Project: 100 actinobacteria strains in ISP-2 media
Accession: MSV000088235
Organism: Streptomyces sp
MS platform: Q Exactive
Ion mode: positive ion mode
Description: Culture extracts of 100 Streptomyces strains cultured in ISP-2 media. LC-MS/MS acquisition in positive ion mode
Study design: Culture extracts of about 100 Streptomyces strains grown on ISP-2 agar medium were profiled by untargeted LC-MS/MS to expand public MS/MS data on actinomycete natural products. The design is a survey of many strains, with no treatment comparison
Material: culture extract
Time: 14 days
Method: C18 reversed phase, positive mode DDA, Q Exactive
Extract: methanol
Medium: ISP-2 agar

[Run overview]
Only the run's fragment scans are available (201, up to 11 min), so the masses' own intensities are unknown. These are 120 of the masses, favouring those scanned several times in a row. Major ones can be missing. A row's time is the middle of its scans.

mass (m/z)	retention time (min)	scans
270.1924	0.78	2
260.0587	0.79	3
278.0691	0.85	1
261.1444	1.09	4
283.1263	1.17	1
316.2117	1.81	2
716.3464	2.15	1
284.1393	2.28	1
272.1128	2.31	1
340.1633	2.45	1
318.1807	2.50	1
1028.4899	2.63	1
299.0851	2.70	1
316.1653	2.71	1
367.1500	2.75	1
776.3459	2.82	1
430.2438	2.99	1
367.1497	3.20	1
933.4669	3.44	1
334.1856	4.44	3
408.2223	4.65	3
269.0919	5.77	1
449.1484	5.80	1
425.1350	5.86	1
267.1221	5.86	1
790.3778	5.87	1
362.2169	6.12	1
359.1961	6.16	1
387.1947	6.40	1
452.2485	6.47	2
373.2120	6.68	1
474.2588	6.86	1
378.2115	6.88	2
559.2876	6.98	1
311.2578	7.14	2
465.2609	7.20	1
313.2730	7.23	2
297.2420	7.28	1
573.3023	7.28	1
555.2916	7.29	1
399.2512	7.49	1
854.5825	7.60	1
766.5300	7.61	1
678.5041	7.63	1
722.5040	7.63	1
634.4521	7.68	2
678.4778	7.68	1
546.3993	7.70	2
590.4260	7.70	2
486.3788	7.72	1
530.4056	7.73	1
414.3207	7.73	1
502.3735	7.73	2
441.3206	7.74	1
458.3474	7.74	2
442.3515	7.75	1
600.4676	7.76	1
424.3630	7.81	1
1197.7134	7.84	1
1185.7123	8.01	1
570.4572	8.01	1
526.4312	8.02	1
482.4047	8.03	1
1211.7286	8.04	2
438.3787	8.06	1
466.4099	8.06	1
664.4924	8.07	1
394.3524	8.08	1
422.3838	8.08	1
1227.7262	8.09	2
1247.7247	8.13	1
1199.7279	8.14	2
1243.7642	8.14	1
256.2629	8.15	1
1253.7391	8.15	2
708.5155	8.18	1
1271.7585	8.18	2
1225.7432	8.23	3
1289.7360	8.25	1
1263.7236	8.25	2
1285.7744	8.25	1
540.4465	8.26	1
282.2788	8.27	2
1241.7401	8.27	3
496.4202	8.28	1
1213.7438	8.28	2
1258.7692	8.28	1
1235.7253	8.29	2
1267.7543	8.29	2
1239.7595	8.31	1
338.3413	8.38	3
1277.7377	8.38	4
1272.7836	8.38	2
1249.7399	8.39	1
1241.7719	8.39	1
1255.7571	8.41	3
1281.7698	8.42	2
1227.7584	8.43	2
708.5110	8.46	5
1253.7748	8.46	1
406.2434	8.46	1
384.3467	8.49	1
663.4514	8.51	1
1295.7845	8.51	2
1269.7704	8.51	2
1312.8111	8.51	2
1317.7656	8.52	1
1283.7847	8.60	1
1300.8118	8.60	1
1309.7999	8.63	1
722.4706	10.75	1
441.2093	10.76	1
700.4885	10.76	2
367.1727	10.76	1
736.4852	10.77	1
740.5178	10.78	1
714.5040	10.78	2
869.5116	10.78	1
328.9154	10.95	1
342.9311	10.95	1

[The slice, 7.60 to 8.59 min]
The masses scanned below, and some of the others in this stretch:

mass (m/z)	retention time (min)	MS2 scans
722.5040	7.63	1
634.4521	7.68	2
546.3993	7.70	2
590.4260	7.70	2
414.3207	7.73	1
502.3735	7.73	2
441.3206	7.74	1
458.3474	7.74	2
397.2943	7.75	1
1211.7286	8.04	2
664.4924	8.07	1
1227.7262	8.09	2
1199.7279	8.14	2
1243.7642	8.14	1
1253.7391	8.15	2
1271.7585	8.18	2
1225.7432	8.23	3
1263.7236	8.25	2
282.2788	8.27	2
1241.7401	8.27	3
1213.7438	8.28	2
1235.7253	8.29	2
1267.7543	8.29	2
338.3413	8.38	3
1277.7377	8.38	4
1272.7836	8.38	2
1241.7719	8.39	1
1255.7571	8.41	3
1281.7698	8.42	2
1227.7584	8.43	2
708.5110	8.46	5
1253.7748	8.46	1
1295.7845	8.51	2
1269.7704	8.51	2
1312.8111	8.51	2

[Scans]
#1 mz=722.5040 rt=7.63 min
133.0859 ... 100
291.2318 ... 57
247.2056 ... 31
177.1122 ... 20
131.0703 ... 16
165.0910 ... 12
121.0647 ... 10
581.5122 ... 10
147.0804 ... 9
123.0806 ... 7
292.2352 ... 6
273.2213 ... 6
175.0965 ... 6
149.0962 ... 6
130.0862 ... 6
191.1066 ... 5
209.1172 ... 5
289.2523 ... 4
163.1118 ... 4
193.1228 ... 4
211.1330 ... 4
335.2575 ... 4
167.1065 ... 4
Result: Ion formula C37H72NO12+; adduct and structure open. Likely class: Phenol ethers.
Peak assignments:
581.5122: C36H69O5+
335.2575: C21H35O3+
291.2318: C19H31O2+
289.2523: C20H33O+
273.2213: C19H29O+
247.2056: C17H27O+
211.1330: C12H19O3+
209.1172: C12H17O3+
193.1228: C12H17O2+
191.1066: C12H15O2+
177.1122: C8H17O4+
175.0965: C8H15O4+
167.1065: C10H15O2+
165.0910: C10H13O2+
163.1118: C11H15O+
149.0962: C10H13O+
147.0804: C10H11O+
133.0859: C6H13O3+
131.0703: C6H11O3+
123.0806: C8H11O+
121.0647: C8H9O+

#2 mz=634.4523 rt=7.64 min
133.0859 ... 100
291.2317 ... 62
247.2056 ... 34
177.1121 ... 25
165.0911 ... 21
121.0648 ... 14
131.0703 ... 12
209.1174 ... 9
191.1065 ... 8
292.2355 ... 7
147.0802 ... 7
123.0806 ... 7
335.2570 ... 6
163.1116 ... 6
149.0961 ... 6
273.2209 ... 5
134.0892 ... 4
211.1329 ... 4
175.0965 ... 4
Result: Tentatively Nonoxynol-9, CCCCCCCCCc1ccc(OCCOCCOCCOCCOCCOCCOCCOCCOCCO)cc1 (C33H60O10, [M+NH4]+). Likely class: Phenol ethers.
Ranked candidates for C33H60O10 [M+NH4]+:
Nonoxynol-9, CCCCCCCCCc1ccc(OCCOCCOCCOCCOCCOCCOCCOCCOCCO)cc1 (0.52)
CCC(C)CCC(CC)c1ccc(OCCOCCOCCOCCOCCOCCOCCOCCOCCO)cc1 (0.07)
CCC(C)CC(C)(CC)c1ccc(OCCOCCOCCOCCOCCOCCOCCOCCOCCO)cc1 (0.06)
CCCCCCC(C)(C)c1ccc(OCCOCCOCCOCCOCCOCCOCCOCCOCCO)cc1 (0.05)
not listed (0.30)
Peak assignments:
335.2570: C21H35O3+
291.2317: C19H31O2+
273.2209: C19H29O+
247.2056: C17H27O+
211.1329: C12H19O3+
209.1174: C12H17O3+
191.1065: C12H15O2+
177.1121: C8H17O4+
175.0965: C8H15O4+
165.0911: C10H13O2+
163.1116: C11H15O+
149.0961: C10H13O+
147.0802: C10H11O+
133.0859: C6H13O3+
131.0703: C6H11O3+
123.0806: C8H11O+
121.0648: C8H9O+

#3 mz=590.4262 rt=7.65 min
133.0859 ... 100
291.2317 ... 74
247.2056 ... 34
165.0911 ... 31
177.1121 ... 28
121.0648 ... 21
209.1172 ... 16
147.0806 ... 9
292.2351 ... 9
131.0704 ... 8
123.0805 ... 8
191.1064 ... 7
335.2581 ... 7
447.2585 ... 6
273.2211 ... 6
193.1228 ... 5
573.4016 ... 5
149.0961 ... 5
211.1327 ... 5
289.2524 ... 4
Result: Tentatively CCCCCCCCCc1ccc(OCCOCCOCCOCCOCCOCCOCCOCCO)cc1 or a related isomer (C31H56O9, [M+NH4]+).
Ranked candidates for C31H56O9 [M+NH4]+:
CCCCCCCCCc1ccc(OCCOCCOCCOCCOCCOCCOCCOCCO)cc1 (0.32)
CCCCCCC(C)(C)c1ccc(OCCOCCOCCOCCOCCOCCOCCOCCO)cc1 (0.06)
CCC(C)CCC(CC)c1ccc(OCCOCCOCCOCCOCCOCCOCCOCCO)cc1 (0.04)
CCCCC(CCCC)c1ccc(OCCOCCOCCOCCOCCOCCOCCOCCO)cc1 (0.04)
CCCCCC(C)(CC)c1ccc(OCCOCCOCCOCCOCCOCCOCCOCCO)cc1 (0.03)
not listed (0.51)
Peak assignments:
573.4016: C31H57O9+ loss of NH3
447.2585: C22H39O9+
291.2317: C19H31O2+
289.2524: C20H33O+
273.2211: C19H29O+
247.2056: C17H27O+
211.1327: C12H19O3+
209.1172: C12H17O3+
193.1228: C12H17O2+
191.1064: C12H15O2+
165.0911: C10H13O2+
149.0961: C10H13O+
147.0806: C10H11O+
131.0704: C6H11O3+
123.0805: C8H11O+
121.0648: C8H9O+

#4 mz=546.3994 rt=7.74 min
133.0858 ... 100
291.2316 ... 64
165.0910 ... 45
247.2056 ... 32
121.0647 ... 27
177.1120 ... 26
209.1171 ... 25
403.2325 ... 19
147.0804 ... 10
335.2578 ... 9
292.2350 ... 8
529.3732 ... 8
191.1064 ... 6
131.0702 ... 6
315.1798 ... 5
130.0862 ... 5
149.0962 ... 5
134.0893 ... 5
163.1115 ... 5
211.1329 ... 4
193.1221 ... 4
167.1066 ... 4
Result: Tentatively CCCCCCCCCc1ccc(OCCOCCOCCOCCOCCOCCOCCO)cc1 or a related isomer (C29H52O8, [M+NH4]+).
Ranked candidates for C29H52O8 [M+NH4]+:
CCCCCCCCCc1ccc(OCCOCCOCCOCCOCCOCCOCCO)cc1 (0.21)
CCCCCCC(C)(C)c1ccc(OCCOCCOCCOCCOCCOCCOCCO)cc1 (0.17)
not listed (0.62)
Peak assignments:
529.3732: C29H53O8+ loss of NH3
403.2325: C20H35O8+
315.1798: C16H27O6+
291.2316: C19H31O2+
247.2056: C17H27O+
211.1329: C12H19O3+
209.1171: C12H17O3+
193.1221: C12H17O2+
191.1064: C12H15O2+
167.1066: C10H15O2+
165.0910: C10H13O2+
163.1115: C11H15O+
149.0962: C10H13O+
147.0804: C10H11O+
131.0702: C6H11O3+
121.0647: C8H9O+

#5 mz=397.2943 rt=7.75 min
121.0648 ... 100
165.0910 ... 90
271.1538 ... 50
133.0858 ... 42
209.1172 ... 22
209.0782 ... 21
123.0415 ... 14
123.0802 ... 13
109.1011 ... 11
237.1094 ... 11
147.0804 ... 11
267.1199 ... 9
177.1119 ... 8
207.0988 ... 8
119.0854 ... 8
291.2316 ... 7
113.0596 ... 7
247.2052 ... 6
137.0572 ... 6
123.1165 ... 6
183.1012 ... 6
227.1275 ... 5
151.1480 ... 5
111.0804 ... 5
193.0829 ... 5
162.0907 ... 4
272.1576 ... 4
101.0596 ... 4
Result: Ion C23H41O5+, likely [M+H]+ of C23H40O5; structure open.
Ranked candidates for C23H40O5 [M+H]+:
nonoxynol 4, CCCCCCCCCc1ccc(OCCOCCOCCOCCO)cc1 (0.48)
CCCCCCC(C)(C)c1ccc(OCCOCCOCCOCCO)cc1 (0.08)
not listed (0.44)
Peak assignments:
291.2316: C19H31O2+
271.1538: C14H23O5+
247.2052: C17H27O+
227.1275: C12H19O4+
209.1172: C12H17O3+
183.1012: C10H15O3+
165.0910: C10H13O2+
151.1480: C11H19+
147.0804: C10H11O+
123.1165: C9H15+
123.0802: C8H11O+
121.0648: C8H9O+
119.0854: C9H11+
113.0596: C6H9O2+
111.0804: C7H11O+
109.1011: C8H13+
101.0596: C5H9O2+

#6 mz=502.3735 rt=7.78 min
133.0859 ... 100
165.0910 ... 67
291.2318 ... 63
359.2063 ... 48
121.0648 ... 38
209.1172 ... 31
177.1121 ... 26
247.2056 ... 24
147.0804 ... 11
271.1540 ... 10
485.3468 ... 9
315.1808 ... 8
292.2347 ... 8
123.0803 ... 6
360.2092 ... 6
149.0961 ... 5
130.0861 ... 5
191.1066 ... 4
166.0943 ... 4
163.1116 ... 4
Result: Tentatively CCCCCCCCCc1ccc(OCCOCCOCCOCCOCCOCCO)cc1 or a related isomer (C27H48O7, [M+NH4]+). Likely class: Benzene and substituted derivatives.
Ranked candidates for C27H48O7 [M+NH4]+:
CCCCCCCCCc1ccc(OCCOCCOCCOCCOCCOCCO)cc1 (0.37)
CCCCCCC(C)(C)c1ccc(OCCOCCOCCOCCOCCOCCO)cc1 (0.29)
CCC(C)CCC(CC)c1ccc(OCCOCCOCCOCCOCCOCCO)cc1 (0.04)
not listed (0.30)
Peak assignments:
485.3468: C27H49O7+ loss of NH3
359.2063: C18H31O7+
315.1808: C16H27O6+
271.1540: C14H23O5+
247.2056: C17H27O+
209.1172: C12H17O3+
191.1066: C12H15O2+
165.0910: C10H13O2+
163.1116: C11H15O+
149.0961: C10H13O+
147.0804: C10H11O+
123.0803: C8H11O+
121.0648: C8H9O+

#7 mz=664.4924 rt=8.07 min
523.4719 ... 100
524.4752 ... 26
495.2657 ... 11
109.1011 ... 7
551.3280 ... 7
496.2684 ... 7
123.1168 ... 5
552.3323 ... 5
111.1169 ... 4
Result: Level 3: PE 30:0 | C35H70NO8P | [M+H]+.
Peak assignments:
523.4719: C33H63O4+
123.1168: C9H15+
111.1169: C8H15+
109.1011: C8H13+

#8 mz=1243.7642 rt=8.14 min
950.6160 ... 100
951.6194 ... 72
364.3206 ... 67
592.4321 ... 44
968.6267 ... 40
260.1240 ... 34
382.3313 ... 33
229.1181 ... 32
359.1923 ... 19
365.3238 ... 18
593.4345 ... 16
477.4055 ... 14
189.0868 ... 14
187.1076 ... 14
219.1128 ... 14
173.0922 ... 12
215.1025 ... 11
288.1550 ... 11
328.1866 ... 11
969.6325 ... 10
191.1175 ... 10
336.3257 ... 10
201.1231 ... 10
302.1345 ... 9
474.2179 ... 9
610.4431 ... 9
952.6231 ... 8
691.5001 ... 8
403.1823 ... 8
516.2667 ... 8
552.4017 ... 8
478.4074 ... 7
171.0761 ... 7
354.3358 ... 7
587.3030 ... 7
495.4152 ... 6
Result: By mass alone: 173.0922 C7H13N2O3+, 171.0761 C7H11N2O3+.

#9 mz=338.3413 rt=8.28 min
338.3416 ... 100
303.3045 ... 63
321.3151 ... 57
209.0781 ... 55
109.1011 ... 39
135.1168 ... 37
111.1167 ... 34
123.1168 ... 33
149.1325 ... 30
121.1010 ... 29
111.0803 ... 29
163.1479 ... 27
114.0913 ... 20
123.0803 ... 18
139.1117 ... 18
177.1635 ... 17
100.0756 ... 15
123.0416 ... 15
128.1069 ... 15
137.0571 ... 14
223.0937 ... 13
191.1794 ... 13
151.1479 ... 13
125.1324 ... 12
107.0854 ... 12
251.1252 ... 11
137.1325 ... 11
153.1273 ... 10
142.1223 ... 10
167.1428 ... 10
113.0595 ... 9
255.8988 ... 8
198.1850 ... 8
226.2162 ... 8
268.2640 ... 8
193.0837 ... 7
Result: A weak lead: FA 22:1 amide, C22H43NO, [M+H]+.
Peak assignments:
338.3416: precursor
321.3151: C22H41O+ loss of NH3
303.3045: C22H39+ loss of H2O + NH3
268.2640: C17H34NO+ loss of C5H10
226.2162: C14H28NO+
198.1850: C12H24NO+
177.1635: C13H21+
167.1428: C11H19O+
163.1479: C12H19+
153.1273: C10H17O+
151.1479: C11H19+
149.1325: C11H17+
142.1223: C8H16NO+
139.1117: C9H15O+
137.1325: C10H17+
135.1168: C10H15+
128.1069: C7H14NO+
125.1324: C9H17+
123.1168: C9H15+
123.0803: C8H11O+
121.1010: C9H13+
114.0913: C6H12NO+
111.1167: C8H15+
111.0803: C7H11O+
109.1011: C8H13+
107.0854: C8H11+
100.0756: C5H10NO+

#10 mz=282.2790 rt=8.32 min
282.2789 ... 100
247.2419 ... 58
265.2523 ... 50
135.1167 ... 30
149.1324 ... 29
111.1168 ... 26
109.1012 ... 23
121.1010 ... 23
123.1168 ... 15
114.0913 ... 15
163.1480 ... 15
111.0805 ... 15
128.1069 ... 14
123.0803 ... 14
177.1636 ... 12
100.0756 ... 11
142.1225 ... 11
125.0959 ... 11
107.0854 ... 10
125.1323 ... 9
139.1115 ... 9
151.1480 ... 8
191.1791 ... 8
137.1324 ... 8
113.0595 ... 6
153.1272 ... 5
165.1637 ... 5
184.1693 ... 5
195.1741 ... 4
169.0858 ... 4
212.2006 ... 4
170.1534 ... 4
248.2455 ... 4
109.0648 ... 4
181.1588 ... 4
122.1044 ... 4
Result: A weak lead: FA 18:1 amide, C18H35NO, [M+H]+.
Peak assignments:
282.2789: precursor
265.2523: C18H33O+ loss of NH3
247.2419: C18H31+ loss of H2O + NH3
212.2006: C13H26NO+ loss of C5H10
195.1741: C13H23O+ loss of C5H13N
184.1693: C11H22NO+ loss of C7H14
181.1588: C12H21O+
170.1534: C10H20NO+
165.1637: C12H21+
153.1272: C10H17O+
151.1480: C11H19+
149.1324: C11H17+
142.1225: C8H16NO+
139.1115: C9H15O+
137.1324: C10H17+
135.1167: C10H15+
128.1069: C7H14NO+
125.1323: C9H17+
125.0959: C8H13O+
123.1168: C9H15+
123.0803: C8H11O+
121.1010: C9H13+
114.0913: C6H12NO+
111.1168: C8H15+
111.0805: C7H11O+
109.1012: C8H13+
109.0648: C7H9O+
107.0854: C8H11+
100.0756: C5H10NO+

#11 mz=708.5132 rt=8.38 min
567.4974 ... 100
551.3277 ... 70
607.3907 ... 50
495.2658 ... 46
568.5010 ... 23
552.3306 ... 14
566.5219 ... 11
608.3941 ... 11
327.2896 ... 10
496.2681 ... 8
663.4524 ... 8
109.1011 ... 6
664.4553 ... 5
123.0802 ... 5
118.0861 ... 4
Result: Best ion formula, uncertain: C37H75NO9P+. This scan alone may not settle the call. Much of the strong signal is not assigned to this ion.

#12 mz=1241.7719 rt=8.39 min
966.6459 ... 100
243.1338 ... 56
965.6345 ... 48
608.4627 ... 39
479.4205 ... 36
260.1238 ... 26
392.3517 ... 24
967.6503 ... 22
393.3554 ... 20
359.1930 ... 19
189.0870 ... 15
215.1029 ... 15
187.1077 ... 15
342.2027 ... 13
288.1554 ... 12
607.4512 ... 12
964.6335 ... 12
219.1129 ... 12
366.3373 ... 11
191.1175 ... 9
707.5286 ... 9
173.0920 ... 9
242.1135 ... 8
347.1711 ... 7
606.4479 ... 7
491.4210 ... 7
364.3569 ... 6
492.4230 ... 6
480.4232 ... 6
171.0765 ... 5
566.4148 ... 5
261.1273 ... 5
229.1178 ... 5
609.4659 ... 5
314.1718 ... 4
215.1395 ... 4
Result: By mass alone: 173.0920 C7H13N2O3+, 171.0765 C7H11N2O3+.

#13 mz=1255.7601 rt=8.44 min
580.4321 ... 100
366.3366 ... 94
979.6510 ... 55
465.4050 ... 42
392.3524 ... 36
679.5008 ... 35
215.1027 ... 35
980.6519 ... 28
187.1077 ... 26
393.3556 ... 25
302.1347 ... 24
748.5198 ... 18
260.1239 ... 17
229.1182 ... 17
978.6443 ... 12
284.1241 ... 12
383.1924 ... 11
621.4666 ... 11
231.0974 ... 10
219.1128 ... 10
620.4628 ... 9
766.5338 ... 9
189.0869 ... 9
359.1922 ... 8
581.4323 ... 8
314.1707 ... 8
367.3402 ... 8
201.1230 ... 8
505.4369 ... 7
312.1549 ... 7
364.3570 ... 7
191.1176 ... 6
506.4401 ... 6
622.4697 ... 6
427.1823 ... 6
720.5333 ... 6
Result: No confident match or formula.

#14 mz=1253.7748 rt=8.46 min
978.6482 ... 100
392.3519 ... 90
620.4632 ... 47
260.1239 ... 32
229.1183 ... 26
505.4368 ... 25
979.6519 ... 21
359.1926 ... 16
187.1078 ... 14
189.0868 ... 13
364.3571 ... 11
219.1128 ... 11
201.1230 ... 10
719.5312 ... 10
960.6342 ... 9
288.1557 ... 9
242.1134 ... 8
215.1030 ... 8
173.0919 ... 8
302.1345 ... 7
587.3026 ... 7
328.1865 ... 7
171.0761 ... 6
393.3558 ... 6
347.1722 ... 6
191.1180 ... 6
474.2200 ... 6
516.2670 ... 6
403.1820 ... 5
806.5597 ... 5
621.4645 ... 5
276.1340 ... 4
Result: By mass alone: 173.0919 C7H13N2O3+, 171.0761 C7H11N2O3+.

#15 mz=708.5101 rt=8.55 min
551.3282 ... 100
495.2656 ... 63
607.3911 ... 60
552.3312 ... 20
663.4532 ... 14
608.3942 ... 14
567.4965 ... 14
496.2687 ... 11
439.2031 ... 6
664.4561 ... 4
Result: Losses from the precursor: C2H7N to 663.4532. Formula candidates: C37H76NO7P2+, score 0.33.

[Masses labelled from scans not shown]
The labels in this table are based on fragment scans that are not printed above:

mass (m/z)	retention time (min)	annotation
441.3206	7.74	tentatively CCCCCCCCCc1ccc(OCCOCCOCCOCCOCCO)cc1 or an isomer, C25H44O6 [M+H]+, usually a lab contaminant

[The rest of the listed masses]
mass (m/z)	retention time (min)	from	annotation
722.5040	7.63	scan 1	C37H72NO12+, in a PEG-type series, so probably a contaminant
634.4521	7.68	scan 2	tentatively Nonoxynol-9, C33H60O10 [M+NH4]+, usually a lab contaminant
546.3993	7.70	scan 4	tentatively CCCCCCCCCc1ccc(OCCOCCOCCOCCOCCOCCOCCO)cc1 or an isomer, C29H52O8 [M+NH4]+, usually a lab contaminant
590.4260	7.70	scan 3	tentatively CCCCCCCCCc1ccc(OCCOCCOCCOCCOCCOCCOCCOCCO)cc1 or an isomer, C31H56O9 [M+NH4]+, usually a lab contaminant
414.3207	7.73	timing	probably [M+NH4]+ of the molecule that gives 397.2943 (C23H40O5)
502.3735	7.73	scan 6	tentatively CCCCCCCCCc1ccc(OCCOCCOCCOCCOCCOCCO)cc1 or an isomer, C27H48O7 [M+NH4]+, usually a lab contaminant
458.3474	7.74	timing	probably [M+NH4]+ of the molecule that gives 441.3206 (tentatively CCCCCCCCCc1ccc(OCCOCCOCCOCCOCCO)cc1 or an isomer), usually a lab contaminant
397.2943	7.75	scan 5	probably C23H40O5 [M+H]+
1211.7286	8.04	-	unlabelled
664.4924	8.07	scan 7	PE 30:0, C35H70NO8P [M+H]+
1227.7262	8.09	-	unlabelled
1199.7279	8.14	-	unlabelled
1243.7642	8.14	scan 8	unlabelled
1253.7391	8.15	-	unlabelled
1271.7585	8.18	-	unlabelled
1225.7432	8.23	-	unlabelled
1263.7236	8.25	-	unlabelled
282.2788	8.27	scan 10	tentatively FA 18:1 amide, C18H35NO [M+H]+, usually a lab contaminant
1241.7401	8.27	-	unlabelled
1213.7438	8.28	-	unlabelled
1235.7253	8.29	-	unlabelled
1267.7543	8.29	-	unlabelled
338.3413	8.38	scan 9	tentatively FA 22:1 amide, C22H43NO [M+H]+, usually a lab contaminant
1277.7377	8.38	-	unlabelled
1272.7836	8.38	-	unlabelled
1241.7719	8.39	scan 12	unlabelled
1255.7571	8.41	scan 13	unlabelled
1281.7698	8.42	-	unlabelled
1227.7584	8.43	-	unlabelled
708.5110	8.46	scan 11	tentatively C37H75NO9P+ (the spectrum may be mixed)
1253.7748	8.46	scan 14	unlabelled
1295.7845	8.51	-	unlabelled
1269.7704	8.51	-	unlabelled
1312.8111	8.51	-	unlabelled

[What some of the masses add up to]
- At 7.74 min, 2 masses probably come from one molecule, tentatively CCCCCCCCCc1ccc(OCCOCCOCCOCCOCCO)cc1 or an isomer (C25H44O6), usually a lab contaminant: 441.3206 [M+H]+ and 458.3474 [M+NH4]+.
- At 7.75 min, 2 masses probably come from one molecule, C23H40O5: 397.2943 [M+H]+ and 414.3207 [M+NH4]+.